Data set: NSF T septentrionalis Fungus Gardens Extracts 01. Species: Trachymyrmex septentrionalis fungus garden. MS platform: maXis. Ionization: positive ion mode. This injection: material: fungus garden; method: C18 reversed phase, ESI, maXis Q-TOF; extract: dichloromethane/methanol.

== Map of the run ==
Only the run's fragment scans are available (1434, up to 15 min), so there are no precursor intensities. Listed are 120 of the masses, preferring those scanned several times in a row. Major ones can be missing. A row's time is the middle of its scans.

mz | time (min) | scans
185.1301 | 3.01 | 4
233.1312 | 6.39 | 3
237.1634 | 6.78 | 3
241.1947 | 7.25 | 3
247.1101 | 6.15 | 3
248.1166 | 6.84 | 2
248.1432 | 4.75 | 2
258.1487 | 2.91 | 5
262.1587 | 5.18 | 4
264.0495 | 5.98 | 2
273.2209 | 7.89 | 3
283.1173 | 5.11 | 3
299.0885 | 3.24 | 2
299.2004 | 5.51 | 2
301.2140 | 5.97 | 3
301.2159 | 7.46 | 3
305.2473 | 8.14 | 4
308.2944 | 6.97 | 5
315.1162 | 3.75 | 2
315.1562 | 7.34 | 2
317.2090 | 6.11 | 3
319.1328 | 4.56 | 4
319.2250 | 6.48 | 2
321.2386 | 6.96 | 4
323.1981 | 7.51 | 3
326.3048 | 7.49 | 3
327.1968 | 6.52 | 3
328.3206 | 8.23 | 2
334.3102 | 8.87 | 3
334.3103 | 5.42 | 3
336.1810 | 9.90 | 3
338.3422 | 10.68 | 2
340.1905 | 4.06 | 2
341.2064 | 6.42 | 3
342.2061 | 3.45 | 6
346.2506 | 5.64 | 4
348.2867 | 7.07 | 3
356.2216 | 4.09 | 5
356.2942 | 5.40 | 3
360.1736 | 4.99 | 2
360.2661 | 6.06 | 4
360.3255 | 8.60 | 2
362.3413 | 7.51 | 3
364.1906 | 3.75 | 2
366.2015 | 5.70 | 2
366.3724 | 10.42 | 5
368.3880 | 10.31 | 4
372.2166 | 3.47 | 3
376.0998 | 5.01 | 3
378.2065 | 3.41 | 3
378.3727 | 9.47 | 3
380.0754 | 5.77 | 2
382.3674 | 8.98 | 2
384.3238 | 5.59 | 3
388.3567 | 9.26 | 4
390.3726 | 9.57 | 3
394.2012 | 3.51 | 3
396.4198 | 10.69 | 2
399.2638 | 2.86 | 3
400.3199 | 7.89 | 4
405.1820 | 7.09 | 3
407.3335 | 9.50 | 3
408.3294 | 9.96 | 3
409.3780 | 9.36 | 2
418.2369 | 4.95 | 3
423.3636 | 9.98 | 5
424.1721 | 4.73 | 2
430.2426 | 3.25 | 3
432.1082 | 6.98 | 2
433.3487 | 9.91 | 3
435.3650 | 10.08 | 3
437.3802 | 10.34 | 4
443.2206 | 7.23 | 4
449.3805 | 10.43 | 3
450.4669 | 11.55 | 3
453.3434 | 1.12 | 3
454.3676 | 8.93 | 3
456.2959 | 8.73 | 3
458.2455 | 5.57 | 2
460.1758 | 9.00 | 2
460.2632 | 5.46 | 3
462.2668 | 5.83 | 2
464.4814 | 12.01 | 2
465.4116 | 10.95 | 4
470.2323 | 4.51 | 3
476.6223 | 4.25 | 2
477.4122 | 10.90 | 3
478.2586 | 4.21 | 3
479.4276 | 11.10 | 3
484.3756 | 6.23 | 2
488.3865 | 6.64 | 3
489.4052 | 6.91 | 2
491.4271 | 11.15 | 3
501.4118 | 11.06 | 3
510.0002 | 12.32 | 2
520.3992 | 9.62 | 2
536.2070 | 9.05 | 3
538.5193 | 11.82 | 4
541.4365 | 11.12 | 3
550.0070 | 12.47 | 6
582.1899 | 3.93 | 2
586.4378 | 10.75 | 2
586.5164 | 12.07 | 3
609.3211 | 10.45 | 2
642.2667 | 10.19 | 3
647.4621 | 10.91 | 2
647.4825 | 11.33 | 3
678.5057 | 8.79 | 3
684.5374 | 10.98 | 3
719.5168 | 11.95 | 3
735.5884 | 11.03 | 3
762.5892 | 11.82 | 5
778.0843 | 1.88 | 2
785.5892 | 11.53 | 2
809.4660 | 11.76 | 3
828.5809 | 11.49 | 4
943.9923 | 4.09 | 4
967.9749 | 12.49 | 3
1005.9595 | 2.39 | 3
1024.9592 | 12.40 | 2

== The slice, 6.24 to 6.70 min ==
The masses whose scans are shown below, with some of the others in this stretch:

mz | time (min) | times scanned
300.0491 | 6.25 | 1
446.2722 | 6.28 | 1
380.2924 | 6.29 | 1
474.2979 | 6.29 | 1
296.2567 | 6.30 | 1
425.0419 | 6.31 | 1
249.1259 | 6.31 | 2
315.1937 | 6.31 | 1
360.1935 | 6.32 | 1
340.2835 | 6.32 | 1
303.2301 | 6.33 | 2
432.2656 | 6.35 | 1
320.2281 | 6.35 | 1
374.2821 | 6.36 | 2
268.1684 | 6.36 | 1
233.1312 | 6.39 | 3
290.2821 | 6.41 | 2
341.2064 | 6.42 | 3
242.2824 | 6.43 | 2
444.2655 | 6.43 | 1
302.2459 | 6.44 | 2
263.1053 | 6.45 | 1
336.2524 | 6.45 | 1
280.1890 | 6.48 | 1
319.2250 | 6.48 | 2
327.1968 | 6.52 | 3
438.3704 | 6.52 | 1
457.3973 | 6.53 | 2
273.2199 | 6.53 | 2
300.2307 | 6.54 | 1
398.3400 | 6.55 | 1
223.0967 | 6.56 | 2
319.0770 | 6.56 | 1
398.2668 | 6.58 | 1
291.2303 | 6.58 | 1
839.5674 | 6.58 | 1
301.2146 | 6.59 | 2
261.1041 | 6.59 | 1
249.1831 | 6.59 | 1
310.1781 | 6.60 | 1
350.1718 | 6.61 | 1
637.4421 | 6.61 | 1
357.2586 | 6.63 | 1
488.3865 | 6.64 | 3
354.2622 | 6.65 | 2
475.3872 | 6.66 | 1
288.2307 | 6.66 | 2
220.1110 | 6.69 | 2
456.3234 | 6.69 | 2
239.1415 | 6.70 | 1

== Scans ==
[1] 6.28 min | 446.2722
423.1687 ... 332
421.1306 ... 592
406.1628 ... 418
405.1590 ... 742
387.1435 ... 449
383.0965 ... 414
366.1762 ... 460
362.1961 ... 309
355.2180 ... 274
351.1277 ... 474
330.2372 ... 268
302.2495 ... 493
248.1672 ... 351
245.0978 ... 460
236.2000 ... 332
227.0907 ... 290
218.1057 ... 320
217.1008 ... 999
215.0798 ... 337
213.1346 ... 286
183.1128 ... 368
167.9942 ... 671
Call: Tentative composition C22H40NO8+. A better scan would help confirm this. Some main peaks are unassigned, so the spectrum may be mixed.

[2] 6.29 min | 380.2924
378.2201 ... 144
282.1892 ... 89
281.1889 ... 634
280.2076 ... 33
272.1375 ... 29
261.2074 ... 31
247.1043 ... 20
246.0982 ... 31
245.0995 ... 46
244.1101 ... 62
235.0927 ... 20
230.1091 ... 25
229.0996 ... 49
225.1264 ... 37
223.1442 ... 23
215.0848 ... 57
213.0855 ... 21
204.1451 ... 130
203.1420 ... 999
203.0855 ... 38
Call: Formula candidates: C19H43NO4P+, score 0.25.

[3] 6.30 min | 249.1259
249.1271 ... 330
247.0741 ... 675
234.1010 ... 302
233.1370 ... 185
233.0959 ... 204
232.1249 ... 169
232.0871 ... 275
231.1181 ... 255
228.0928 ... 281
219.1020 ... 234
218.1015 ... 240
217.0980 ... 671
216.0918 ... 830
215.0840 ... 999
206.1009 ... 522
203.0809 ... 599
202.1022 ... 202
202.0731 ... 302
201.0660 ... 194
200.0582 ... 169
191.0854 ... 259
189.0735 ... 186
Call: Tentative composition C18H17O+. Another ion of the same compound would help confirm this. Some main peaks are unassigned, so the spectrum may be mixed.

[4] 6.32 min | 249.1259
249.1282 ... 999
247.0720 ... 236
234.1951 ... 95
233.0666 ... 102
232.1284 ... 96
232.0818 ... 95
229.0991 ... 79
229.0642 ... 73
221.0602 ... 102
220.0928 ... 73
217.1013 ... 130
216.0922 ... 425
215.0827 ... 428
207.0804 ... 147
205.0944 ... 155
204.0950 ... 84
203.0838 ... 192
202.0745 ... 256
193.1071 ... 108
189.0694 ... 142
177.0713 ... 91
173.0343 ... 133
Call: Tentative composition C18H17O+. Another ion of the same compound would help confirm this.

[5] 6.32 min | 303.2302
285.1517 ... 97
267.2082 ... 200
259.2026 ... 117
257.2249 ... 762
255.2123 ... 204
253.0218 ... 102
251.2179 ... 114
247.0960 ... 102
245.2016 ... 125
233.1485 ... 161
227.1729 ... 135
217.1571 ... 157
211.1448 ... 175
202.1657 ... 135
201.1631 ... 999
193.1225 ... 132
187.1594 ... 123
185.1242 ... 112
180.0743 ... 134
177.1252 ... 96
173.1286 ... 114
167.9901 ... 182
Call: Formula candidates: C20H31O2+, score 0.21. Neutral losses: 2 H2O to 267.2082, CH2O2 to 257.2249.

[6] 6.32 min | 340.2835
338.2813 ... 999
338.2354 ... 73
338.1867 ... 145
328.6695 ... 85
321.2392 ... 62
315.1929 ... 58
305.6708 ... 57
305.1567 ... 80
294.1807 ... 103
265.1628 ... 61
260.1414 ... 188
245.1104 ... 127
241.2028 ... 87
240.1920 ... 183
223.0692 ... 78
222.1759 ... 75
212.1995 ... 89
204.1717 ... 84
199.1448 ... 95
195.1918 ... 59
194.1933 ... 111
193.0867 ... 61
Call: Tentative composition C20H38NO3+. Some main peaks are unassigned, so the spectrum may be mixed.

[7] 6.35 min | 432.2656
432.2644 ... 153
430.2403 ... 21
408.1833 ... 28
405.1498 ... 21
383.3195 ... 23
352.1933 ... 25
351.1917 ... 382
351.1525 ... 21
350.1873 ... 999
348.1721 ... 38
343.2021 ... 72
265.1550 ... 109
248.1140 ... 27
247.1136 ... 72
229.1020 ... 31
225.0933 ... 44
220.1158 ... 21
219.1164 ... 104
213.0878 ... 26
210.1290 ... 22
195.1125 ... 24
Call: Tentative composition C27H34N3O2+. A better scan would help confirm this. Confidence 0.78.

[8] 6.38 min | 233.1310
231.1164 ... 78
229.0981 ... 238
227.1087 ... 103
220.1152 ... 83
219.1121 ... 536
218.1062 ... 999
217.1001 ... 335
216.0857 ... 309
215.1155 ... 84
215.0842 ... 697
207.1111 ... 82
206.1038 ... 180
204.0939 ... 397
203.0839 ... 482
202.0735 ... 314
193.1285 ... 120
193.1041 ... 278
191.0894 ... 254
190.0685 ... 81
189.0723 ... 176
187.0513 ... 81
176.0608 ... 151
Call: Tentative composition C18H17+. A better scan would help confirm this. Some main peaks are unassigned, so the spectrum may be mixed.

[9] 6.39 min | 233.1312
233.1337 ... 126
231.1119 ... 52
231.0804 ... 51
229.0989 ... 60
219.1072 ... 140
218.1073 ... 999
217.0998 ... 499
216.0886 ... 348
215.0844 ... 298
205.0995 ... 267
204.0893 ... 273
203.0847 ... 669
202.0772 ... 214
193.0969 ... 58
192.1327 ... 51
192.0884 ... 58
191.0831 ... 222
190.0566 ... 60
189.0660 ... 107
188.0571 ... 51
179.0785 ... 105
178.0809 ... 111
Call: Tentative composition C18H17+. The call may need more than this one scan.

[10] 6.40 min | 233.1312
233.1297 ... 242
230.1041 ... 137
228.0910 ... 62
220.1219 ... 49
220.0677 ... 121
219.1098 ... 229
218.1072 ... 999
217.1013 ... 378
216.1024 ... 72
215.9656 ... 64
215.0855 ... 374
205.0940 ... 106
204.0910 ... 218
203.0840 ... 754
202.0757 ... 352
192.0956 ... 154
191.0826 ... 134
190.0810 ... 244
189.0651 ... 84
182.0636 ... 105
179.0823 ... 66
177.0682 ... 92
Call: Tentative composition C18H17+. The call may need more than this one scan.

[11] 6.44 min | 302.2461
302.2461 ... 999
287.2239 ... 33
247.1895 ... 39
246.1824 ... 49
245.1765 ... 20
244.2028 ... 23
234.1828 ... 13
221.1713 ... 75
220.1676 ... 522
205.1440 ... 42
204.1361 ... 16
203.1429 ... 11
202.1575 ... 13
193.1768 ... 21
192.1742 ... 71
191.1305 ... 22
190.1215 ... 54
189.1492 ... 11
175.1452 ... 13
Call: The ion is C20H32NO+. A better scan would help confirm this.

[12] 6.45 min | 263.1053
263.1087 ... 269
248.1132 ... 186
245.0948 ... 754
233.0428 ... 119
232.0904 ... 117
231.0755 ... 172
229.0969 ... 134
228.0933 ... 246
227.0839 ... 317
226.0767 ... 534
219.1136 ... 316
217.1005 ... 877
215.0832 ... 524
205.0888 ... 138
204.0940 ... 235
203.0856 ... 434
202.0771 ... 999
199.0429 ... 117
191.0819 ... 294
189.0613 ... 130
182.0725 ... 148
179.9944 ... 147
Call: Tentative composition C18H15O2+. The call may need more than this one scan. Confidence 0.57.

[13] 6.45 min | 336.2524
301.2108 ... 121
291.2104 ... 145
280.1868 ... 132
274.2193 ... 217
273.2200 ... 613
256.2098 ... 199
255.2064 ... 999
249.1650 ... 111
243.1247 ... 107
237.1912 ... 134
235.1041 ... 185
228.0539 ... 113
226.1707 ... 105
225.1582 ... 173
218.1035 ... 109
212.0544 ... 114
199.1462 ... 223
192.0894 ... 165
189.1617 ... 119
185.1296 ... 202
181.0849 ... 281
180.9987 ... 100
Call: Fragments: 273.2200 C19H29O+, 181.0849 C10H13O3+. Tentative composition C20H34NO3+. Some main peaks are unassigned, so the spectrum may be mixed.

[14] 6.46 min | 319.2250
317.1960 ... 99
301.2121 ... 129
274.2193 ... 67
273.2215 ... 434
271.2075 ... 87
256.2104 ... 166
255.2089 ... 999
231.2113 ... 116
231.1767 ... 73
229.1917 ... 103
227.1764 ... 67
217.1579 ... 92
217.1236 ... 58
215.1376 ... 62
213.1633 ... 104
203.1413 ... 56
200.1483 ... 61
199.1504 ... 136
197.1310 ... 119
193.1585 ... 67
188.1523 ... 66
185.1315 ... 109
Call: The ion is C20H31O3+. A better scan would help confirm this.

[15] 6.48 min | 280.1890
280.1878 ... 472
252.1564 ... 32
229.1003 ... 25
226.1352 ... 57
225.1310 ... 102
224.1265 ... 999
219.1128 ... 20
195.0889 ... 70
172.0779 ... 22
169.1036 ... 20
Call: Tentative composition C16H26NO3+. A better scan would help confirm this.

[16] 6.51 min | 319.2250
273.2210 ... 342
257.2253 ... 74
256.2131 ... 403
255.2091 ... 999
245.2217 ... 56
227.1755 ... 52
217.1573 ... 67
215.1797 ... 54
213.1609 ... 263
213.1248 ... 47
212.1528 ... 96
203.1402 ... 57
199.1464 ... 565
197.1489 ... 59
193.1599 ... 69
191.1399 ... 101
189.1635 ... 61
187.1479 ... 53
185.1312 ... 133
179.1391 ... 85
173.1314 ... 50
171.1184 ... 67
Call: The ion is C20H31O3+. A better scan would help confirm this.

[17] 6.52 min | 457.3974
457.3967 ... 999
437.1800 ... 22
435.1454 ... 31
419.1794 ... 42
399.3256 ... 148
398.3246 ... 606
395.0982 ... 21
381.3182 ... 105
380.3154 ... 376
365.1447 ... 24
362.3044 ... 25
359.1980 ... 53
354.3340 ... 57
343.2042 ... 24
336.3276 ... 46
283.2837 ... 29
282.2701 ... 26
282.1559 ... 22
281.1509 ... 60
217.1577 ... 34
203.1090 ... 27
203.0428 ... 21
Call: Formula candidates: C26H53N2O4+, score 0.12. Neutral losses: C3H9N to 398.3246.

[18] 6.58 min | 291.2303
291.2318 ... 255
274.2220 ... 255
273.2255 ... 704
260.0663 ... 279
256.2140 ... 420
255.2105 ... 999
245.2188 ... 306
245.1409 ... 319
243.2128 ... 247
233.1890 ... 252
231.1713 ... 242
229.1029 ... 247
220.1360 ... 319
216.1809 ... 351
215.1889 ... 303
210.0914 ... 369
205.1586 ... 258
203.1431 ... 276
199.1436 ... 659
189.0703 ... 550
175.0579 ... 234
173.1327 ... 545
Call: Unknown.

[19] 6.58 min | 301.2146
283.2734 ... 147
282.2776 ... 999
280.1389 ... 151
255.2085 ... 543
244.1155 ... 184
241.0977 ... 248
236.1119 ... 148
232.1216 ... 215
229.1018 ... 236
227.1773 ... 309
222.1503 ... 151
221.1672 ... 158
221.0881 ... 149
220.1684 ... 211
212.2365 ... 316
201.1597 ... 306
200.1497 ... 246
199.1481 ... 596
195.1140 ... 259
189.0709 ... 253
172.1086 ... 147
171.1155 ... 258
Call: Tentative composition C20H29O2+. A better scan would help confirm this. Some main peaks are unassigned, so the spectrum may be mixed.

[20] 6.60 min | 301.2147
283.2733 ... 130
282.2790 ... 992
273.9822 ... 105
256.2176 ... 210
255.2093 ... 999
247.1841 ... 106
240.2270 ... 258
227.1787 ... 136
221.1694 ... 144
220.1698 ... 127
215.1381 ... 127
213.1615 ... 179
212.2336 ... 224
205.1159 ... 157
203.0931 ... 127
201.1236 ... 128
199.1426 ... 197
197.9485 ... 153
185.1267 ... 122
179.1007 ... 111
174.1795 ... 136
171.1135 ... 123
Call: The ion is C20H29O2+. A better scan would help confirm this. Some main peaks are unassigned, so the spectrum may be mixed.

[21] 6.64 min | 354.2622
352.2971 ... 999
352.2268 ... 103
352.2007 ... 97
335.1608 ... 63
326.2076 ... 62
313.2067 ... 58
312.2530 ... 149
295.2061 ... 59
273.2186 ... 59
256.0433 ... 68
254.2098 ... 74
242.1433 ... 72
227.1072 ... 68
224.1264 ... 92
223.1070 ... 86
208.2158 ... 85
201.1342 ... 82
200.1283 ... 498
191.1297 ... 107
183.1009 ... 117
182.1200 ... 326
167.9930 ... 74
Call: The ion is C20H36NO4+. A better scan would help confirm this.

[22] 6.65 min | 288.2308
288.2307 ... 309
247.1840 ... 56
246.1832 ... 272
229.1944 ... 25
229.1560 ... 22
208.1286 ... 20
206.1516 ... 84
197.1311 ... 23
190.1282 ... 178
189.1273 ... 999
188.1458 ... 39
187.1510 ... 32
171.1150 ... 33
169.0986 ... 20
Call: Tentative composition C19H30NO+. A better scan would help confirm this. Confidence 0.73.

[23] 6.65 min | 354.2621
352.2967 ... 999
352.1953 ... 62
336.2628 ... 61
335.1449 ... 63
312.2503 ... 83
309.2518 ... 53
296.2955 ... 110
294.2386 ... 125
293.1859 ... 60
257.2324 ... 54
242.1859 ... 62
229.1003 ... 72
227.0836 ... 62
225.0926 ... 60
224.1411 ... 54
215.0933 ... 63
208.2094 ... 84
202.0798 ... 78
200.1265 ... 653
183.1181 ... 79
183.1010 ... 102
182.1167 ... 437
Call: The ion is C20H36NO4+. A better scan would help confirm this.

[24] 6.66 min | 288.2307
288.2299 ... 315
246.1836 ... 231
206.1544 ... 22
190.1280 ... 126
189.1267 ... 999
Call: Tentative composition C19H30NO+. A better scan would help confirm this. Confidence 0.73.

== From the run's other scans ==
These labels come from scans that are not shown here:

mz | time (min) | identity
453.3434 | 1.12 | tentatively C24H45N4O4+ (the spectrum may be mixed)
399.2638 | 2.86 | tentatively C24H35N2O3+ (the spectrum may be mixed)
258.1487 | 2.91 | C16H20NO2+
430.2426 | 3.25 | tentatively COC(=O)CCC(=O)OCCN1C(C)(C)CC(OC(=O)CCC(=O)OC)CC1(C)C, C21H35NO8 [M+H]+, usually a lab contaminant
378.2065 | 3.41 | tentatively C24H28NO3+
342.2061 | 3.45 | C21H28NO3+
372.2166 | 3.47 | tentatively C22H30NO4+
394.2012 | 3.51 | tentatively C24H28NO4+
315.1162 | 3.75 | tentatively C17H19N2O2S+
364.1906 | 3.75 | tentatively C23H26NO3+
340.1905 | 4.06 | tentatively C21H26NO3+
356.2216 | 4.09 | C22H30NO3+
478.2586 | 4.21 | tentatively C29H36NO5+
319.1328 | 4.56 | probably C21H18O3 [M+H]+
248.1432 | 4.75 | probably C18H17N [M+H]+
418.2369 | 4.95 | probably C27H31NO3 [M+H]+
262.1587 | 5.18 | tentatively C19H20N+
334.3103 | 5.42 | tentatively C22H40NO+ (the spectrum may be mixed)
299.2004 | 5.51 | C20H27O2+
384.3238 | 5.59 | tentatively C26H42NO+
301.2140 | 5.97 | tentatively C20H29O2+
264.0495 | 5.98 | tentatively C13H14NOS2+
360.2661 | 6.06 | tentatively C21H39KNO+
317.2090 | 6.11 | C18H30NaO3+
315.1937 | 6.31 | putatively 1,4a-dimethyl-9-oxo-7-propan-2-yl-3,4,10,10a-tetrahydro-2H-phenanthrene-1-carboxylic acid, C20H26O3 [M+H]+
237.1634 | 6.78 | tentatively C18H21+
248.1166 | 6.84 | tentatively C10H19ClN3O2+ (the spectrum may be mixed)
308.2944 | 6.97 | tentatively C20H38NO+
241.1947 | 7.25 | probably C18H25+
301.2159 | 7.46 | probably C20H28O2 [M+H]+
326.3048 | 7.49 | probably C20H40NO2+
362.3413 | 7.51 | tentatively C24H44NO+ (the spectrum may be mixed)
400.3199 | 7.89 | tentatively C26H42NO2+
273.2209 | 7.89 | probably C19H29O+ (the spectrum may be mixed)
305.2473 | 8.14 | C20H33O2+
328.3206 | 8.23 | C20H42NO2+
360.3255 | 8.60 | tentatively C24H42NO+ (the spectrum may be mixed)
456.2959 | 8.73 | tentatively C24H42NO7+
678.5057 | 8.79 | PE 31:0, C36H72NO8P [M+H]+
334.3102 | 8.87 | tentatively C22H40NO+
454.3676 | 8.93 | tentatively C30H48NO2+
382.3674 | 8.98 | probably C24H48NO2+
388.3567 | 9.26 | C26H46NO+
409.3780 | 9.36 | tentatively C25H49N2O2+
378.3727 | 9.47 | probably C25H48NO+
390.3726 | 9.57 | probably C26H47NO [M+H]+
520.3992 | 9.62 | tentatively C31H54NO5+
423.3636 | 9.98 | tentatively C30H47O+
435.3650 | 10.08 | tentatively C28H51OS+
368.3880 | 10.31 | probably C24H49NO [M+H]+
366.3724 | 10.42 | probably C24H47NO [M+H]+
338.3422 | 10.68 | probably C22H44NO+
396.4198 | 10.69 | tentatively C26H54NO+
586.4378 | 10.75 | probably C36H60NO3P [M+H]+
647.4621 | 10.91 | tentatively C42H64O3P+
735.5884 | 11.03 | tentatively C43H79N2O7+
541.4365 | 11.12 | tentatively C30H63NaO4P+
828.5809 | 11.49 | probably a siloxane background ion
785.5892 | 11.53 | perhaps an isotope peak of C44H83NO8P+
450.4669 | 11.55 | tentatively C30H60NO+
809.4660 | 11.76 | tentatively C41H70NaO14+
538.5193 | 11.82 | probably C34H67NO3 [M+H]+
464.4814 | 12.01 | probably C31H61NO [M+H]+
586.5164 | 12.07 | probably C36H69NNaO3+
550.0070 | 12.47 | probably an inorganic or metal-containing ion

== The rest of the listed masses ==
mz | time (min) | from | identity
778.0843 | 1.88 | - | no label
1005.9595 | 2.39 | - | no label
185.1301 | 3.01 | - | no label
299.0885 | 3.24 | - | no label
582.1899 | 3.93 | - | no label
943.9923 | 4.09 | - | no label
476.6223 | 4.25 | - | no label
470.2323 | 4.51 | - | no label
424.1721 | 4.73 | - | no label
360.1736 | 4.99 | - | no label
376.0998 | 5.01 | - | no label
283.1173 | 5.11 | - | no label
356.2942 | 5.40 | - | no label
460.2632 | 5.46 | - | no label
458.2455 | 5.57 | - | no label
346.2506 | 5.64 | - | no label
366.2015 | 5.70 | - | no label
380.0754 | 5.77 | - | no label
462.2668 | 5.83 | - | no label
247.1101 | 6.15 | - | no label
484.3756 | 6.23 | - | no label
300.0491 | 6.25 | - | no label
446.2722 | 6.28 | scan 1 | tentatively C22H40NO8+ (the spectrum may be mixed)
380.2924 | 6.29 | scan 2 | no label
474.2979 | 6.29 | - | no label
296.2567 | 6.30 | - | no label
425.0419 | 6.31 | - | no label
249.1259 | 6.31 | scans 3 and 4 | tentatively C18H17O+ (the spectrum may be mixed)
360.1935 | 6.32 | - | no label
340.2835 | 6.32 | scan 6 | tentatively C20H38NO3+ (the spectrum may be mixed)
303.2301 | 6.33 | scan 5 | no label
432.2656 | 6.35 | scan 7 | tentatively C27H34N3O2+
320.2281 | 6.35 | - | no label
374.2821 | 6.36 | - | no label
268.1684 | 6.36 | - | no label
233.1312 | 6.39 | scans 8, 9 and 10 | tentatively C18H17+ (the spectrum may be mixed)
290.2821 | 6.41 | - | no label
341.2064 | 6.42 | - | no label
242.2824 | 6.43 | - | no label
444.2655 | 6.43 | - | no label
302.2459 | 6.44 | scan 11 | probably C20H32NO+
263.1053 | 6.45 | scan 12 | tentatively C18H15O2+
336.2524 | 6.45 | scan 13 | tentatively C20H34NO3+ (the spectrum may be mixed)
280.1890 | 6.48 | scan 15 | tentatively C16H26NO3+
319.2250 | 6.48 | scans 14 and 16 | probably C20H31O3+
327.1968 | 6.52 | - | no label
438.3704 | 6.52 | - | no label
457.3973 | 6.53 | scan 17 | no label
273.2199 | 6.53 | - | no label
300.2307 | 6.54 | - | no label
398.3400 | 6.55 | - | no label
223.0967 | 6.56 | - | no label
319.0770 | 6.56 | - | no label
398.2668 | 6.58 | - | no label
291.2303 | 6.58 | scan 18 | no label
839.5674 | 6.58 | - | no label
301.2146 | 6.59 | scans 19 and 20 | tentatively C20H29O2+ (the spectrum may be mixed)
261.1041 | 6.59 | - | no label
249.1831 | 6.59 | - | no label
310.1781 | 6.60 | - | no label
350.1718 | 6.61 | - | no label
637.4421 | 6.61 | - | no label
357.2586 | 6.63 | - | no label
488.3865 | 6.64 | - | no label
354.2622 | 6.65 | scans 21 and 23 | probably C20H36NO4+
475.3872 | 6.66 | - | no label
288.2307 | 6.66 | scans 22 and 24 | tentatively C19H30NO+
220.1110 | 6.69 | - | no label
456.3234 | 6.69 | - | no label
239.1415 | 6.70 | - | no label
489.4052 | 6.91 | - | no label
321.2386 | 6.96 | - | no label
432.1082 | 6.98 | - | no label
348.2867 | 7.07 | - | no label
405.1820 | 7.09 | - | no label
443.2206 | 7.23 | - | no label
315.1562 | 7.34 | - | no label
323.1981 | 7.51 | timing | probably [M+Na]+ of the molecule that gives 301.2159 (C20H28O2)
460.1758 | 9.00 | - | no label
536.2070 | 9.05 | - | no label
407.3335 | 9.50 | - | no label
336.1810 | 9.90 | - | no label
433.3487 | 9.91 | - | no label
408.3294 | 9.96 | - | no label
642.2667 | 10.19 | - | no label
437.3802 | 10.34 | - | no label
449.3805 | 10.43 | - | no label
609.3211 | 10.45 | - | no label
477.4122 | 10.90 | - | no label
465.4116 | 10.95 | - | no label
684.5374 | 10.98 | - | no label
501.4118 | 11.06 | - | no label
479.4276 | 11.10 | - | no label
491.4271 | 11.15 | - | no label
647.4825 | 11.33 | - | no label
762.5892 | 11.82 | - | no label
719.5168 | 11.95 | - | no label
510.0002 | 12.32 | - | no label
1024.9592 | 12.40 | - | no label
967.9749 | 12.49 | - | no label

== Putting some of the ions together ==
- At 7.46 min, 2 masses probably come from one molecule, C20H28O2: 301.2159 [M+H]+ and 323.1981 [M+Na]+.